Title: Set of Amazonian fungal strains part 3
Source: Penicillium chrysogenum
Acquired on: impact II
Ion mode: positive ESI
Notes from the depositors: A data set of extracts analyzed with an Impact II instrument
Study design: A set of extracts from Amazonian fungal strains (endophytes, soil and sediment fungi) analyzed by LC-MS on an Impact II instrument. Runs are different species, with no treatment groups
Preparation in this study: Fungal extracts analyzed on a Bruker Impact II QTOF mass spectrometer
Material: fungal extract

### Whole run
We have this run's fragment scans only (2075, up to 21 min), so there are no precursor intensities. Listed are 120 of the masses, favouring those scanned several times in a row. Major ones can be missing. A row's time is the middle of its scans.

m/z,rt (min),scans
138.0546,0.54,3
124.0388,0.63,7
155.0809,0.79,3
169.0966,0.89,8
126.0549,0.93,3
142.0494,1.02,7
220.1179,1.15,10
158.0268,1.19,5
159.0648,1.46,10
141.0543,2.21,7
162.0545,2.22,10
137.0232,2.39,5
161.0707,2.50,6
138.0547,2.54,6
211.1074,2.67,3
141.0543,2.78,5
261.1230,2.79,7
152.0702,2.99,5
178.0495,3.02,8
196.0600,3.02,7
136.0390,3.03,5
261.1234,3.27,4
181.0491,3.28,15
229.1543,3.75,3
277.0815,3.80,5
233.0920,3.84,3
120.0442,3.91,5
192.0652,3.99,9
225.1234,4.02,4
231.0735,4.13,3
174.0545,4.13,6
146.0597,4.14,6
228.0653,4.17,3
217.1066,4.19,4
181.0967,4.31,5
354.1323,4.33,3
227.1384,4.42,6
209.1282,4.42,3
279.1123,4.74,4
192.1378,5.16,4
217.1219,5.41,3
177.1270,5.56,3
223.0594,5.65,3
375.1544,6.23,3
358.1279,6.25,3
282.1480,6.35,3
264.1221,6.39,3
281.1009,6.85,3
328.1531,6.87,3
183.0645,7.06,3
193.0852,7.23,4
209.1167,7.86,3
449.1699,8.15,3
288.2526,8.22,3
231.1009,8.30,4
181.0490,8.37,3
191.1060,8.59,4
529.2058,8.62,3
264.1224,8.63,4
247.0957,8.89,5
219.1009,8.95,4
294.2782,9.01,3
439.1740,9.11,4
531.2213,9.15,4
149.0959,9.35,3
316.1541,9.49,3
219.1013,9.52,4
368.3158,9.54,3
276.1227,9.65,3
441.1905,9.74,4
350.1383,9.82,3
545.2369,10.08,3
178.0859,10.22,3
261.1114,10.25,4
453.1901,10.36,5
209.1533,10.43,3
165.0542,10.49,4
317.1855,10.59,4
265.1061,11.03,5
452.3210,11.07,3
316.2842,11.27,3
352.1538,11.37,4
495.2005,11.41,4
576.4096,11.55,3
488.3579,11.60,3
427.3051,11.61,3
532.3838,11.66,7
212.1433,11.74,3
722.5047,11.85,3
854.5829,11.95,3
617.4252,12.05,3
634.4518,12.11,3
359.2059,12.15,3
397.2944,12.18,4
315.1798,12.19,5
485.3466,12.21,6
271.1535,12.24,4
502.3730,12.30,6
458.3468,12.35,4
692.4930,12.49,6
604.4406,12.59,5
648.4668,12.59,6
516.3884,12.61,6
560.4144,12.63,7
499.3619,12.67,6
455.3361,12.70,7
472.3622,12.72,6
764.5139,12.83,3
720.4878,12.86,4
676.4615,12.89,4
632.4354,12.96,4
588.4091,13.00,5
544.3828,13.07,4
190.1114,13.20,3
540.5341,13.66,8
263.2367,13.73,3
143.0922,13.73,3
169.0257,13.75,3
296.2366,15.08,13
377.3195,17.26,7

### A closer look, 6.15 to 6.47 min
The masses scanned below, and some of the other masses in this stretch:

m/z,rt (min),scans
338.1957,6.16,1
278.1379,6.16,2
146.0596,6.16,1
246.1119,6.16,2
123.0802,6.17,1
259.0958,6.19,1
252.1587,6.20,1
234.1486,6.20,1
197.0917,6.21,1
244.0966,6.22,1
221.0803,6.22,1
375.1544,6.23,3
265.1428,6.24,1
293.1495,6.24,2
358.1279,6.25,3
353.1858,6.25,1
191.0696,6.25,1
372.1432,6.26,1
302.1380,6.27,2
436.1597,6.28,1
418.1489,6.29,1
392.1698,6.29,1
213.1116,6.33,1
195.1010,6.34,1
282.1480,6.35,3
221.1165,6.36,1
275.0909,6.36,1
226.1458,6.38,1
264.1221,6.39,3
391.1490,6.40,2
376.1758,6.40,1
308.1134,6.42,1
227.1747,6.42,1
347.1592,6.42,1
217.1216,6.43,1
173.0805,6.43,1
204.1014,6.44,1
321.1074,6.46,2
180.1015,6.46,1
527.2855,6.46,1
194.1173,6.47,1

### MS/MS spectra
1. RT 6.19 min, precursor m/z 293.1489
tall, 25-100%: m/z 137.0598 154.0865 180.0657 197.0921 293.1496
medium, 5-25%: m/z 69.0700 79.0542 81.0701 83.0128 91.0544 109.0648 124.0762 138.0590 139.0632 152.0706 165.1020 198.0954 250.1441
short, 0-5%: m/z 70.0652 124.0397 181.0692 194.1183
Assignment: C15H21N2O4+ fits the precursor's mass; [M+H]+ of C15H20N2O4. Structure not assigned.
Assigned peaks:
  m/z 293.1496 precursor
  m/z 250.1441 C14H20NO3+ (HNCO lost)
  m/z 197.0921 C9H13N2O3+ (C6H8O lost)
  m/z 194.1183 C11H16NO2+ (C4H5NO2 lost)
  m/z 180.0657 C9H10NO3+
  m/z 165.1020 C9H13N2O+
  m/z 154.0865 C8H12NO2+
  m/z 152.0706 C8H10NO2+
  m/z 139.0632 C7H9NO2+•
  m/z 137.0598 C8H9O2+
  m/z 124.0762 C7H10NO+
  m/z 124.0397 C6H6NO2+
  m/z 109.0648 C7H9O+
  m/z 91.0544 C7H7+
  m/z 83.0128 C4H3O2+
  m/z 81.0701 C6H9+
  m/z 79.0542 C6H7+
  m/z 70.0652 C4H8N+
  m/z 69.0700 C5H9+

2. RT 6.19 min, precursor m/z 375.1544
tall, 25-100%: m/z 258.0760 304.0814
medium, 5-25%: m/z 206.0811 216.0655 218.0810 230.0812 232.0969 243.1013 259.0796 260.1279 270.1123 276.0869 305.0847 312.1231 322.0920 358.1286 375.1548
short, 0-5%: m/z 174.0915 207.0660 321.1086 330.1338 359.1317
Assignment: Ion C19H23N2O6+, likely [M+H]+ of C19H22N2O6; structure open.
Assigned peaks:
  m/z 375.1548 precursor
  m/z 358.1286 C19H20NO6+ (NH3 lost)
  m/z 321.1086 C15H17N2O6+ (C4H6 lost)
  m/z 312.1231 C18H18NO4+ (CH5NO2 lost)
  m/z 304.0814 C15H14NO6+ (C4H9N lost)
  m/z 276.0869 C14H14NO5+ (C5H9NO lost)
  m/z 270.1123 C16H16NO3+
  m/z 260.1279 C15H18NO3+
  m/z 258.0760 C14H12NO4+
  m/z 243.1013 C15H15O3+
  m/z 232.0969 C13H14NO3+
  m/z 230.0812 C13H12NO3+
  m/z 218.0810 C12H12NO3+
  m/z 216.0655 C12H10NO3+
  m/z 206.0811 C11H12NO3+
  m/z 174.0915 C11H12NO+

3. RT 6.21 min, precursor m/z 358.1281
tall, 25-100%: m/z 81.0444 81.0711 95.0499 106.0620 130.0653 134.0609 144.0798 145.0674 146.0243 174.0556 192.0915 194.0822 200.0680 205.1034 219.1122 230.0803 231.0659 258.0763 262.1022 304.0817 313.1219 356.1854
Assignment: Comes out with scan 2, and together they fit one molecule, C19H22N2O6, as [M+H]+ there and [M+H-NH3]+ here. That would make the ion C19H20NO6+.
Assigned peaks:
  m/z 304.0817 C15H14NO6+ (C4H6 lost)
  m/z 258.0763 C14H12NO4+
  m/z 231.0659 C13H11O4+
  m/z 230.0803 C13H12NO3+
  m/z 200.0680 C9H12O5+•
  m/z 194.0822 C10H12NO3+
  m/z 174.0556 C10H8NO2+
  m/z 134.0609 C8H8NO+
  m/z 130.0653 C9H8N+
  m/z 95.0499 C6H7O+

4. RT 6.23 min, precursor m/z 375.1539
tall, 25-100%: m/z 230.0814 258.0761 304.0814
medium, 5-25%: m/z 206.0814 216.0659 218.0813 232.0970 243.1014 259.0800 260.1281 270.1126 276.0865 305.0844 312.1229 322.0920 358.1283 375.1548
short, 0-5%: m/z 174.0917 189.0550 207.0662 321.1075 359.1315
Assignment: Ion C19H23N2O6+, likely [M+H]+ of C19H22N2O6; structure open.
Assigned peaks:
  m/z 375.1548 precursor
  m/z 358.1283 C19H20NO6+ (NH3 lost)
  m/z 321.1075 C15H17N2O6+ (C4H6 lost)
  m/z 312.1229 C18H18NO4+ (CH5NO2 lost)
  m/z 304.0814 C15H14NO6+ (C4H9N lost)
  m/z 276.0865 C14H14NO5+ (C5H9NO lost)
  m/z 270.1126 C16H16NO3+
  m/z 260.1281 C15H18NO3+
  m/z 258.0761 C14H12NO4+
  m/z 243.1014 C15H15O3+
  m/z 232.0970 C13H14NO3+
  m/z 230.0814 C13H12NO3+
  m/z 218.0813 C12H12NO3+
  m/z 216.0659 C12H10NO3+
  m/z 206.0814 C11H12NO3+
  m/z 174.0917 C11H12NO+

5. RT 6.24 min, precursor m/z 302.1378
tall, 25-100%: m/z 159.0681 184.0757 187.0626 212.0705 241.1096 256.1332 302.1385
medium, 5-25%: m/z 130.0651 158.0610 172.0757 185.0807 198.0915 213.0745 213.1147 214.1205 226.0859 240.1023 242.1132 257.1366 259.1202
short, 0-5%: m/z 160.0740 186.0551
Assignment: Formula only (level 4): C17H19NO4, [M+H]+.
Assigned peaks:
  m/z 302.1385 precursor
  m/z 259.1202 C15H17NO3+•
  m/z 256.1332 C16H18NO2+ (CH2O2 lost)
  m/z 241.1096 C15H15NO2+•
  m/z 240.1023 C15H14NO2+ (C2H6O2 lost)
  m/z 226.0859 C14H12NO2+ (C3H8O2 lost)
  m/z 213.1147 C14H15NO+•
  m/z 212.0705 C13H10NO2+ (C4H10O2 lost)
  m/z 198.0915 C13H12NO+
  m/z 187.0626 C11H9NO2+•
  m/z 186.0551 C11H8NO2+
  m/z 184.0757 C12H10NO+
  m/z 172.0757 C11H10NO+
  m/z 159.0681 C10H9NO+•
  m/z 158.0610 C10H8NO+
  m/z 130.0651 C9H8N+

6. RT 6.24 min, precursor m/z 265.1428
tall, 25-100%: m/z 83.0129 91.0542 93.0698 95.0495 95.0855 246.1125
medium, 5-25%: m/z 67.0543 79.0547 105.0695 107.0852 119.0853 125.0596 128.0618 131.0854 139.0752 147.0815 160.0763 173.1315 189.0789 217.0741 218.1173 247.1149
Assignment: Ion C15H21O4+, likely [M+H]+ of C15H20O4; structure open.
Assigned peaks:
  m/z 147.0815 C10H11O+
  m/z 139.0752 C8H11O2+
  m/z 131.0854 C10H11+
  m/z 128.0618 C10H8+•
  m/z 125.0596 C7H9O2+
  m/z 119.0853 C9H11+
  m/z 107.0852 C8H11+
  m/z 105.0695 C8H9+
  m/z 95.0855 C7H11+
  m/z 95.0495 C6H7O+
  m/z 93.0698 C7H9+
  m/z 91.0542 C7H7+
  m/z 83.0129 C4H3O2+
  m/z 79.0547 C6H7+
  m/z 67.0543 C5H7+
Ranked candidates for C15H20O4 [M+H]+:
  C=C1C(=O)OCC1CC=C(C)CC1CC(C)C(=O)O1: 21%
  not listed: 79%

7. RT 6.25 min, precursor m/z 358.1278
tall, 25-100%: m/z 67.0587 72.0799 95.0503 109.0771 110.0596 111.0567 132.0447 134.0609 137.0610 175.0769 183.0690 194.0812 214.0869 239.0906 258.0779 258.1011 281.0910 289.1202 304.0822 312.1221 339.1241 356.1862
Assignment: Elutes with scan 2, and the two masses fit one molecule, C19H22N2O6, as [M+H]+ there and [M+H-NH3]+ here. So this ion is probably C19H20NO6+.

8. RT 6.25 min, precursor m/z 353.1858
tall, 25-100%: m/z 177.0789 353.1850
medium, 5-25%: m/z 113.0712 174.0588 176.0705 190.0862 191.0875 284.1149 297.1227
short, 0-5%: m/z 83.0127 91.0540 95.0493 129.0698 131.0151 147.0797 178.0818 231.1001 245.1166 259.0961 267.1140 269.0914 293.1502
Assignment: Ion C21H25N2O3+, likely [M+H]+ of C21H24N2O3; structure open.
Assigned peaks:
  m/z 353.1850 precursor
  m/z 297.1227 C17H17N2O3+ (C4H8 lost)
  m/z 284.1149 C16H16N2O3+•
  m/z 269.0914 C15H13N2O3+ (C6H12 lost)
  m/z 267.1140 C16H15N2O2+ (C5H10O lost)
  m/z 245.1166 C15H17O3+
  m/z 190.0862 C11H12NO2+
  m/z 177.0789 C10H11NO2+•
  m/z 176.0705 C10H10NO2+
  m/z 147.0797 C10H11O+
  m/z 129.0698 C10H9+
  m/z 113.0712 C5H9N2O+
  m/z 95.0493 C6H7O+
  m/z 91.0540 C7H7+
  m/z 83.0127 C4H3O2+

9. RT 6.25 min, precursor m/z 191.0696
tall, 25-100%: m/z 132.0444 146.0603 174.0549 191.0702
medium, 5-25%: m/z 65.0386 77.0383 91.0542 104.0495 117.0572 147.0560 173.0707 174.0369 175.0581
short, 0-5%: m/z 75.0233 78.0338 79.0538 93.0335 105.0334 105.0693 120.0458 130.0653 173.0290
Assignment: Composition C11H11O3+; not identified further. A better scan would help confirm this. Much of the strong signal is not assigned to this ion.

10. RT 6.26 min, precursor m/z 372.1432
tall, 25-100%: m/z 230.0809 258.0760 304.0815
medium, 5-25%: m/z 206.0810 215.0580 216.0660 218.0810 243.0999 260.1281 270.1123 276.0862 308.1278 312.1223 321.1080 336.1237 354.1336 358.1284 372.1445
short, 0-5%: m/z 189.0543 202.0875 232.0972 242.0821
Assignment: Ion C20H22NO6+, likely [M+H]+ of C20H21NO6; structure open.
Assigned peaks:
  m/z 372.1445 precursor
  m/z 358.1284 C19H20NO6+ (CH2 lost)
  m/z 354.1336 C20H20NO5+ (H2O lost)
  m/z 336.1237 C20H18NO4+ (2 H2O lost)
  m/z 312.1223 C18H18NO4+ (C2H4O2 lost)
  m/z 308.1278 C19H18NO3+ (CH2O2 + H2O lost)
  m/z 304.0815 C15H14NO6+ (C5H8 lost)
  m/z 276.0862 C14H14NO5+ (C6H8O lost)
  m/z 270.1123 C16H16NO3+
  m/z 260.1281 C15H18NO3+
  m/z 258.0760 C14H12NO4+
  m/z 242.0821 C14H12NO3+
  m/z 232.0972 C13H14NO3+
  m/z 230.0809 C13H12NO3+
  m/z 218.0810 C12H12NO3+
  m/z 216.0660 C12H10NO3+
  m/z 206.0810 C11H12NO3+
  m/z 202.0875 C12H12NO2+
  m/z 189.0543 C11H9O3+

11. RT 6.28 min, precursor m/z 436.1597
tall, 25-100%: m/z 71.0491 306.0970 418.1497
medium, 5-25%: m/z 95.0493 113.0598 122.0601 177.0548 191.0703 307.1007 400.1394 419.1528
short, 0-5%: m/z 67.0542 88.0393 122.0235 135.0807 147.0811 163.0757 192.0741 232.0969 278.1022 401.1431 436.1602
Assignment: Best ion formula, uncertain: C21H26NO9+.
Assigned peaks:
  m/z 436.1602 precursor
  m/z 418.1497 C21H24NO8+ (H2O lost)
  m/z 400.1394 C21H22NO7+ (2 H2O lost)
  m/z 306.0970 C15H16NO6+
  m/z 191.0703 C11H11O3+
  m/z 177.0548 C10H9O3+
  m/z 122.0601 C7H8NO+
  m/z 113.0598 C6H9O2+
  m/z 95.0493 C6H7O+
  m/z 71.0491 C4H7O+

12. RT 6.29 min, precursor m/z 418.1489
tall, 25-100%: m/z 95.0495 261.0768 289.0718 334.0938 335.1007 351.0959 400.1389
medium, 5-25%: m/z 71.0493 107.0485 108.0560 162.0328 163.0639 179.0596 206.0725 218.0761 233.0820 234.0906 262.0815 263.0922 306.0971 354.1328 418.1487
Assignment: Best ion formula, uncertain: C21H24NO8+.
Assigned peaks:
  m/z 418.1487 precursor
  m/z 400.1389 C21H22NO7+ (H2O lost)
  m/z 354.1328 C20H20NO5+ (CH2O2 + H2O lost)
  m/z 351.0959 C16H17NO8+•
  m/z 335.1007 C16H17NO7+•
  m/z 334.0938 C16H16NO7+ (C5H8O lost)
  m/z 306.0971 C15H16NO6+
  m/z 289.0718 C15H13O6+
  m/z 263.0922 C14H15O5+
  m/z 261.0768 C14H13O5+
  m/z 234.0906 C16H12NO+
  m/z 233.0820 C13H13O4+
  m/z 206.0725 C15H10O+•
  m/z 163.0639 C9H9NO2+•
  m/z 107.0485 C7H7O+
  m/z 95.0495 C6H7O+
  m/z 71.0493 C4H7O+
Ranked candidates for C21H23NO8 [M+H]+:
  14-Norpseurotin A, CC=CC(O)C(O)C1=C(C)C(=O)C2(O1)C(=O)NC(OC)(C(=O)c1ccccc1)C2O: 10%
  not listed: 90%

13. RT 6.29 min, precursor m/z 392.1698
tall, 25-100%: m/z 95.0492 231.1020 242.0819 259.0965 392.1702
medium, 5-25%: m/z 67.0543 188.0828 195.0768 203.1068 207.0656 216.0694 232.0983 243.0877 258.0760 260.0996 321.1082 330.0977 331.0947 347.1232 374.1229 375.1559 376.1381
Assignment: Composition C20H26NO7+; not identified further.
Assigned peaks:
  m/z 392.1702 precursor
  m/z 376.1381 C19H22NO7+ (CH4 lost)
  m/z 330.0977 C17H16NO6+
  m/z 259.0965 C15H15O4+
  m/z 258.0760 C14H12NO4+
  m/z 242.0819 C14H12NO3+
  m/z 232.0983 C13H14NO3+
  m/z 231.1020 C14H15O3+
  m/z 207.0656 C11H11O4+
  m/z 203.1068 C13H15O2+
  m/z 95.0492 C6H7O+
  m/z 67.0543 C5H7+

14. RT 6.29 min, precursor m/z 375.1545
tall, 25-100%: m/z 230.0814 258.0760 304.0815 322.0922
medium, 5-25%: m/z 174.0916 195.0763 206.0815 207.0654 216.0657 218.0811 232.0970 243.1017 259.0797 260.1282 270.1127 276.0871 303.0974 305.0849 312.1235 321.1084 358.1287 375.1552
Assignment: Ion C19H23N2O6+, likely [M+H]+ of C19H22N2O6; structure open.
Assigned peaks:
  m/z 375.1552 precursor
  m/z 358.1287 C19H20NO6+ (NH3 lost)
  m/z 321.1084 C15H17N2O6+ (C4H6 lost)
  m/z 312.1235 C18H18NO4+ (CH5NO2 lost)
  m/z 304.0815 C15H14NO6+ (C4H9N lost)
  m/z 303.0974 C15H15N2O5+ (C4H8O lost)
  m/z 276.0871 C14H14NO5+ (C5H9NO lost)
  m/z 270.1127 C16H16NO3+
  m/z 260.1282 C15H18NO3+
  m/z 258.0760 C14H12NO4+
  m/z 243.1017 C15H15O3+
  m/z 232.0970 C13H14NO3+
  m/z 230.0814 C13H12NO3+
  m/z 218.0811 C12H12NO3+
  m/z 216.0657 C12H10NO3+
  m/z 207.0654 C11H11O4+
  m/z 206.0815 C11H12NO3+
  m/z 195.0763 C9H11N2O3+
  m/z 174.0916 C11H12NO+

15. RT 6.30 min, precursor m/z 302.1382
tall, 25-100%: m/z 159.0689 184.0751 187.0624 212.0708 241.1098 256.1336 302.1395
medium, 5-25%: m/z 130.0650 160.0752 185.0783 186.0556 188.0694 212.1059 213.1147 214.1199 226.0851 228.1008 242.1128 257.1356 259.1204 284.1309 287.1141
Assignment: Ion C17H20NO4+; neutral C17H19NO4, RDBE 9; structure open.
Assigned peaks:
  m/z 302.1395 precursor
  m/z 259.1204 C15H17NO3+•
  m/z 256.1336 C16H18NO2+ (CH2O2 lost)
  m/z 241.1098 C15H15NO2+•
  m/z 228.1008 C14H14NO2+ (C3H6O2 lost)
  m/z 226.0851 C14H12NO2+ (C3H8O2 lost)
  m/z 213.1147 C14H15NO+•
  m/z 212.0708 C13H10NO2+ (C4H10O2 lost)
  m/z 187.0624 C11H9NO2+•
  m/z 186.0556 C11H8NO2+
  m/z 184.0751 C12H10NO+
  m/z 159.0689 C10H9NO+•
  m/z 130.0650 C9H8N+

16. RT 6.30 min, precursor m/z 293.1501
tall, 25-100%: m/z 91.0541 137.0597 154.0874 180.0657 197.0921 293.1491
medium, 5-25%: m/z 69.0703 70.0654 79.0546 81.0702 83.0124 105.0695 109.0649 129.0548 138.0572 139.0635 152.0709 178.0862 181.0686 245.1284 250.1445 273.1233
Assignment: Losses from the precursor: HNCO to 250.1445. Low-mass fragments fit 154.0874 C8H12NO2+, 152.0709 C8H10NO2+, 105.0695 C8H9+, 91.0541 C7H7+, 83.0124 C4H3O2+, 81.0702 C6H9+, 79.0546 C6H7+, 70.0654 C4H8N+, 69.0703 C5H9+. Formula candidates: C15H21N2O4+, score 0.11. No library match.

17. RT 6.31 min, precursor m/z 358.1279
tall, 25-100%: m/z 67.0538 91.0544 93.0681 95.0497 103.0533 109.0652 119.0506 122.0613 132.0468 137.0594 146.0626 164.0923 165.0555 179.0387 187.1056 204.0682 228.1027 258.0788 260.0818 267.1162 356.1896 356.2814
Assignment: Appears at about the same time as scan 2, and together they fit one molecule, C19H22N2O6, as [M+H]+ there and [M+H-NH3]+ here. The ion is then C19H20NO6+.

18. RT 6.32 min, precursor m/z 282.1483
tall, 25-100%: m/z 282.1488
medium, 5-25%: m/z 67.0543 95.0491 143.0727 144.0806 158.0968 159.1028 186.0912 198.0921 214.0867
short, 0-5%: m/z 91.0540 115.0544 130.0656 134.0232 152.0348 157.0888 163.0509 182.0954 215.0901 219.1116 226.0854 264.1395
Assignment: Composition C18H20NO2+; not identified further.
Assigned peaks:
  m/z 282.1488 precursor
  m/z 264.1395 C18H18NO+ (H2O lost)
  m/z 226.0854 C14H12NO2+ (C4H8 lost)
  m/z 214.0867 C13H12NO2+ (C5H8 lost)
  m/z 198.0921 C13H12NO+ (C5H8O lost)
  m/z 186.0912 C12H12NO+ (C6H8O lost)
  m/z 158.0968 C11H12N+
  m/z 157.0888 C11H11N+•
  m/z 144.0806 C10H10N+
  m/z 143.0727 C10H9N+•
  m/z 134.0232 C7H4NO2+
  m/z 130.0656 C9H8N+
  m/z 115.0544 C9H7+
  m/z 95.0491 C6H7O+
  m/z 91.0540 C7H7+
  m/z 67.0543 C5H7+

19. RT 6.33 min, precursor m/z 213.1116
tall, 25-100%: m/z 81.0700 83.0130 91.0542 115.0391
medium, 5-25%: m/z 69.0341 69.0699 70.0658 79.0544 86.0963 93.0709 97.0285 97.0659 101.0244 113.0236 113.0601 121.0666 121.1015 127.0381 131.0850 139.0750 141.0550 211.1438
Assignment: Losses from the precursor: C5H8O4 to 81.0700. Low-mass fragments fit 141.0550 C7H9O3+, 121.1015 C9H13+, 115.0391 C5H7O3+, 113.0601 C6H9O2+, 113.0236 C5H5O3+, 101.0244 C4H5O3+, 93.0709 C7H9+, 91.0542 C7H7+, 83.0130 C4H3O2+, 81.0700 C6H9+, 79.0544 C6H7+, 70.0658 C4H8N+, 69.0699 C5H9+, 69.0341 C4H5O+. No formula scored well. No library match.

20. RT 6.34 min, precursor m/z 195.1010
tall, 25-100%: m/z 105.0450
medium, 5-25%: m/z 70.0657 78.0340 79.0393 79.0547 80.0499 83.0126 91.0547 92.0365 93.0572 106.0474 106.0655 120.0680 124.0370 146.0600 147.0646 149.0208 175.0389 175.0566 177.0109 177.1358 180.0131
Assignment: Low-mass fragments fit 91.0547 C7H7+, 83.0126 C4H3O2+, 79.0547 C6H7+, 79.0393 C2H7O3+, 70.0657 C4H8N+. No formula scored well. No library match.

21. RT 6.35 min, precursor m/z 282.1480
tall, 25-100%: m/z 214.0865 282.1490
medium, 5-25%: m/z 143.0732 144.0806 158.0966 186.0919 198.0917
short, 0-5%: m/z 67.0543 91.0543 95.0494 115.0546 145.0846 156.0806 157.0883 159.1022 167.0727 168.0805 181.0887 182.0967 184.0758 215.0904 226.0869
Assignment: Composition C18H20NO2+; not identified further.
Assigned peaks:
  m/z 282.1490 precursor
  m/z 226.0869 C14H12NO2+ (C4H8 lost)
  m/z 214.0865 C13H12NO2+ (C5H8 lost)
  m/z 198.0917 C13H12NO+ (C5H8O lost)
  m/z 186.0919 C12H12NO+ (C6H8O lost)
  m/z 184.0758 C12H10NO+ (C6H10O lost)
  m/z 182.0967 C13H12N+
  m/z 181.0887 C13H11N+•
  m/z 168.0805 C12H10N+
  m/z 167.0727 C12H9N+•
  m/z 158.0966 C11H12N+
  m/z 157.0883 C11H11N+•
  m/z 156.0806 C11H10N+
  m/z 144.0806 C10H10N+
  m/z 143.0732 C10H9N+•
  m/z 115.0546 C9H7+
  m/z 95.0494 C6H7O+
  m/z 91.0543 C7H7+
  m/z 67.0543 C5H7+

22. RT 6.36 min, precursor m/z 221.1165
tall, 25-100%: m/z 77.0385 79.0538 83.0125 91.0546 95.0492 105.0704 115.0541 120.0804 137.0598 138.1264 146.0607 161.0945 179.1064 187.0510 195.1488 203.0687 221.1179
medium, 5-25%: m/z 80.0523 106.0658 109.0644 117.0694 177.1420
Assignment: Losses from the precursor: C2H2O to 179.1064. Low-mass fragments fit 117.0694 C9H9+, 115.0541 C9H7+, 105.0704 C8H9+, 91.0546 C7H7+, 83.0125 C4H3O2+, 79.0538 C6H7+, 77.0385 C6H5+. No formula scored well. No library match.

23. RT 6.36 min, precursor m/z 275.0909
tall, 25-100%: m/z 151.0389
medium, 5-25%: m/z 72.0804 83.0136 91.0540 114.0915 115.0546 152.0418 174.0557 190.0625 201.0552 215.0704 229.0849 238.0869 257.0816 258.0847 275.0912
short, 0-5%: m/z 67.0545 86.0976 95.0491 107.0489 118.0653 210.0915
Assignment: Ion C15H15O5+, likely [M+H]+ of C15H14O5; structure open.
Assigned peaks:
  m/z 275.0912 precursor
  m/z 257.0816 C15H13O4+ (H2O lost)
  m/z 229.0849 C14H13O3+ (CH2O2 lost)
  m/z 215.0704 C13H11O3+ (C2H4O2 lost)
  m/z 201.0552 C12H9O3+ (C3H6O2 lost)
  m/z 190.0625 C11H10O3+•
  m/z 151.0389 C8H7O3+
  m/z 115.0546 C9H7+
  m/z 107.0489 C7H7O+
  m/z 95.0491 C6H7O+
  m/z 91.0540 C7H7+
  m/z 83.0136 C4H3O2+
  m/z 67.0545 C5H7+

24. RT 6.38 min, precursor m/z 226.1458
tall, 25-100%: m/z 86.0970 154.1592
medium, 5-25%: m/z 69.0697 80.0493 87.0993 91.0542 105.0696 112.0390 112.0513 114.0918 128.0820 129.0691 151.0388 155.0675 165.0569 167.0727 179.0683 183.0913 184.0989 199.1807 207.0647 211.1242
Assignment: Losses from the precursor: C3H6 to 184.0989, C3H9N to 167.0727. Low-mass fragments fit 154.1592 C10H20N+, 114.0918 C6H12NO+, 86.0970 C5H12N+. No formula scored well. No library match.

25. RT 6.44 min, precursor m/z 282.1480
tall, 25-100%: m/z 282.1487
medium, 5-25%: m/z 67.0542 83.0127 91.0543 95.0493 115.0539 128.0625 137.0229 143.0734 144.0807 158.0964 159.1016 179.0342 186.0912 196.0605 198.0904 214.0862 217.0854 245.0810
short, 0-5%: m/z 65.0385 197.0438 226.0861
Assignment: Ion C18H20NO2+, likely [M+H]+ of C18H19NO2; structure open.
Assigned peaks:
  m/z 282.1487 precursor
  m/z 226.0861 C14H12NO2+ (C4H8 lost)
  m/z 214.0862 C13H12NO2+ (C5H8 lost)
  m/z 198.0904 C13H12NO+ (C5H8O lost)
  m/z 186.0912 C12H12NO+ (C6H8O lost)
  m/z 158.0964 C11H12N+
  m/z 144.0807 C10H10N+
  m/z 143.0734 C10H9N+•
  m/z 128.0625 C10H8+•
  m/z 115.0539 C9H7+
  m/z 95.0493 C6H7O+
  m/z 91.0543 C7H7+
  m/z 83.0127 C4H3O2+
  m/z 67.0542 C5H7+
  m/z 65.0385 C5H5+

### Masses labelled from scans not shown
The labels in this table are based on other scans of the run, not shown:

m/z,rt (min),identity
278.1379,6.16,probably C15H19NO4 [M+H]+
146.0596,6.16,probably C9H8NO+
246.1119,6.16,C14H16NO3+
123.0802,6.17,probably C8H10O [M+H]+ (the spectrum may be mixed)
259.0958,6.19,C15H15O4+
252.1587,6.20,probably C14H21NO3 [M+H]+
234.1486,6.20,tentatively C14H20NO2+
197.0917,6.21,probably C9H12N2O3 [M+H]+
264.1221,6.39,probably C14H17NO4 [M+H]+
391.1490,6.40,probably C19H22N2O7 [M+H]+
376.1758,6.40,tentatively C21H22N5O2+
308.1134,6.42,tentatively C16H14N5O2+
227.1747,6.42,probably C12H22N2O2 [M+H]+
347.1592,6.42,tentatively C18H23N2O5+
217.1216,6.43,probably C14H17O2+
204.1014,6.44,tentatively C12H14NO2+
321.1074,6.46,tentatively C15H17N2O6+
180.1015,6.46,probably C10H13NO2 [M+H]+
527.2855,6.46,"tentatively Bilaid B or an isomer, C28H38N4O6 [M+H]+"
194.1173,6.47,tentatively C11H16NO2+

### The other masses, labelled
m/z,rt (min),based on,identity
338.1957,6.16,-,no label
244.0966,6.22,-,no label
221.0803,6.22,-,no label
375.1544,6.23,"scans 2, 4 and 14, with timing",probably [M+NH4]+ of the molecule that gives 358.1279 (C19H19NO6)
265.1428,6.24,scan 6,probably C15H20O4 [M+H]+
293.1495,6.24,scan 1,probably C15H20N2O4 [M+H]+
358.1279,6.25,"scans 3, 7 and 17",probably C19H19NO6 [M+H]+
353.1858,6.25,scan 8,probably C21H24N2O3 [M+H]+
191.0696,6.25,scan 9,probably C11H11O3+ (the spectrum may be mixed)
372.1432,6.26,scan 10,probably C20H21NO6 [M+H]+
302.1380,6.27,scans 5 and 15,probably C17H19NO4 [M+H]+
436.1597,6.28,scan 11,tentatively C21H26NO9+
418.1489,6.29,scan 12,tentatively C21H24NO8+
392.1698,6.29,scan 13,C20H26NO7+
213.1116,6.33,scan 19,no label
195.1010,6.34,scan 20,no label
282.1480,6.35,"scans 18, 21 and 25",probably C18H19NO2 [M+H]+
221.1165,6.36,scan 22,no label
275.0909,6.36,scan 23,probably C15H14O5 [M+H]+
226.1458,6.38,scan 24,no label
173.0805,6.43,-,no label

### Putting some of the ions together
- At 6.25 min, 2 masses probably come from one molecule, C19H19NO6: 358.1279 [M+H]+ and 375.1544 [M+NH4]+.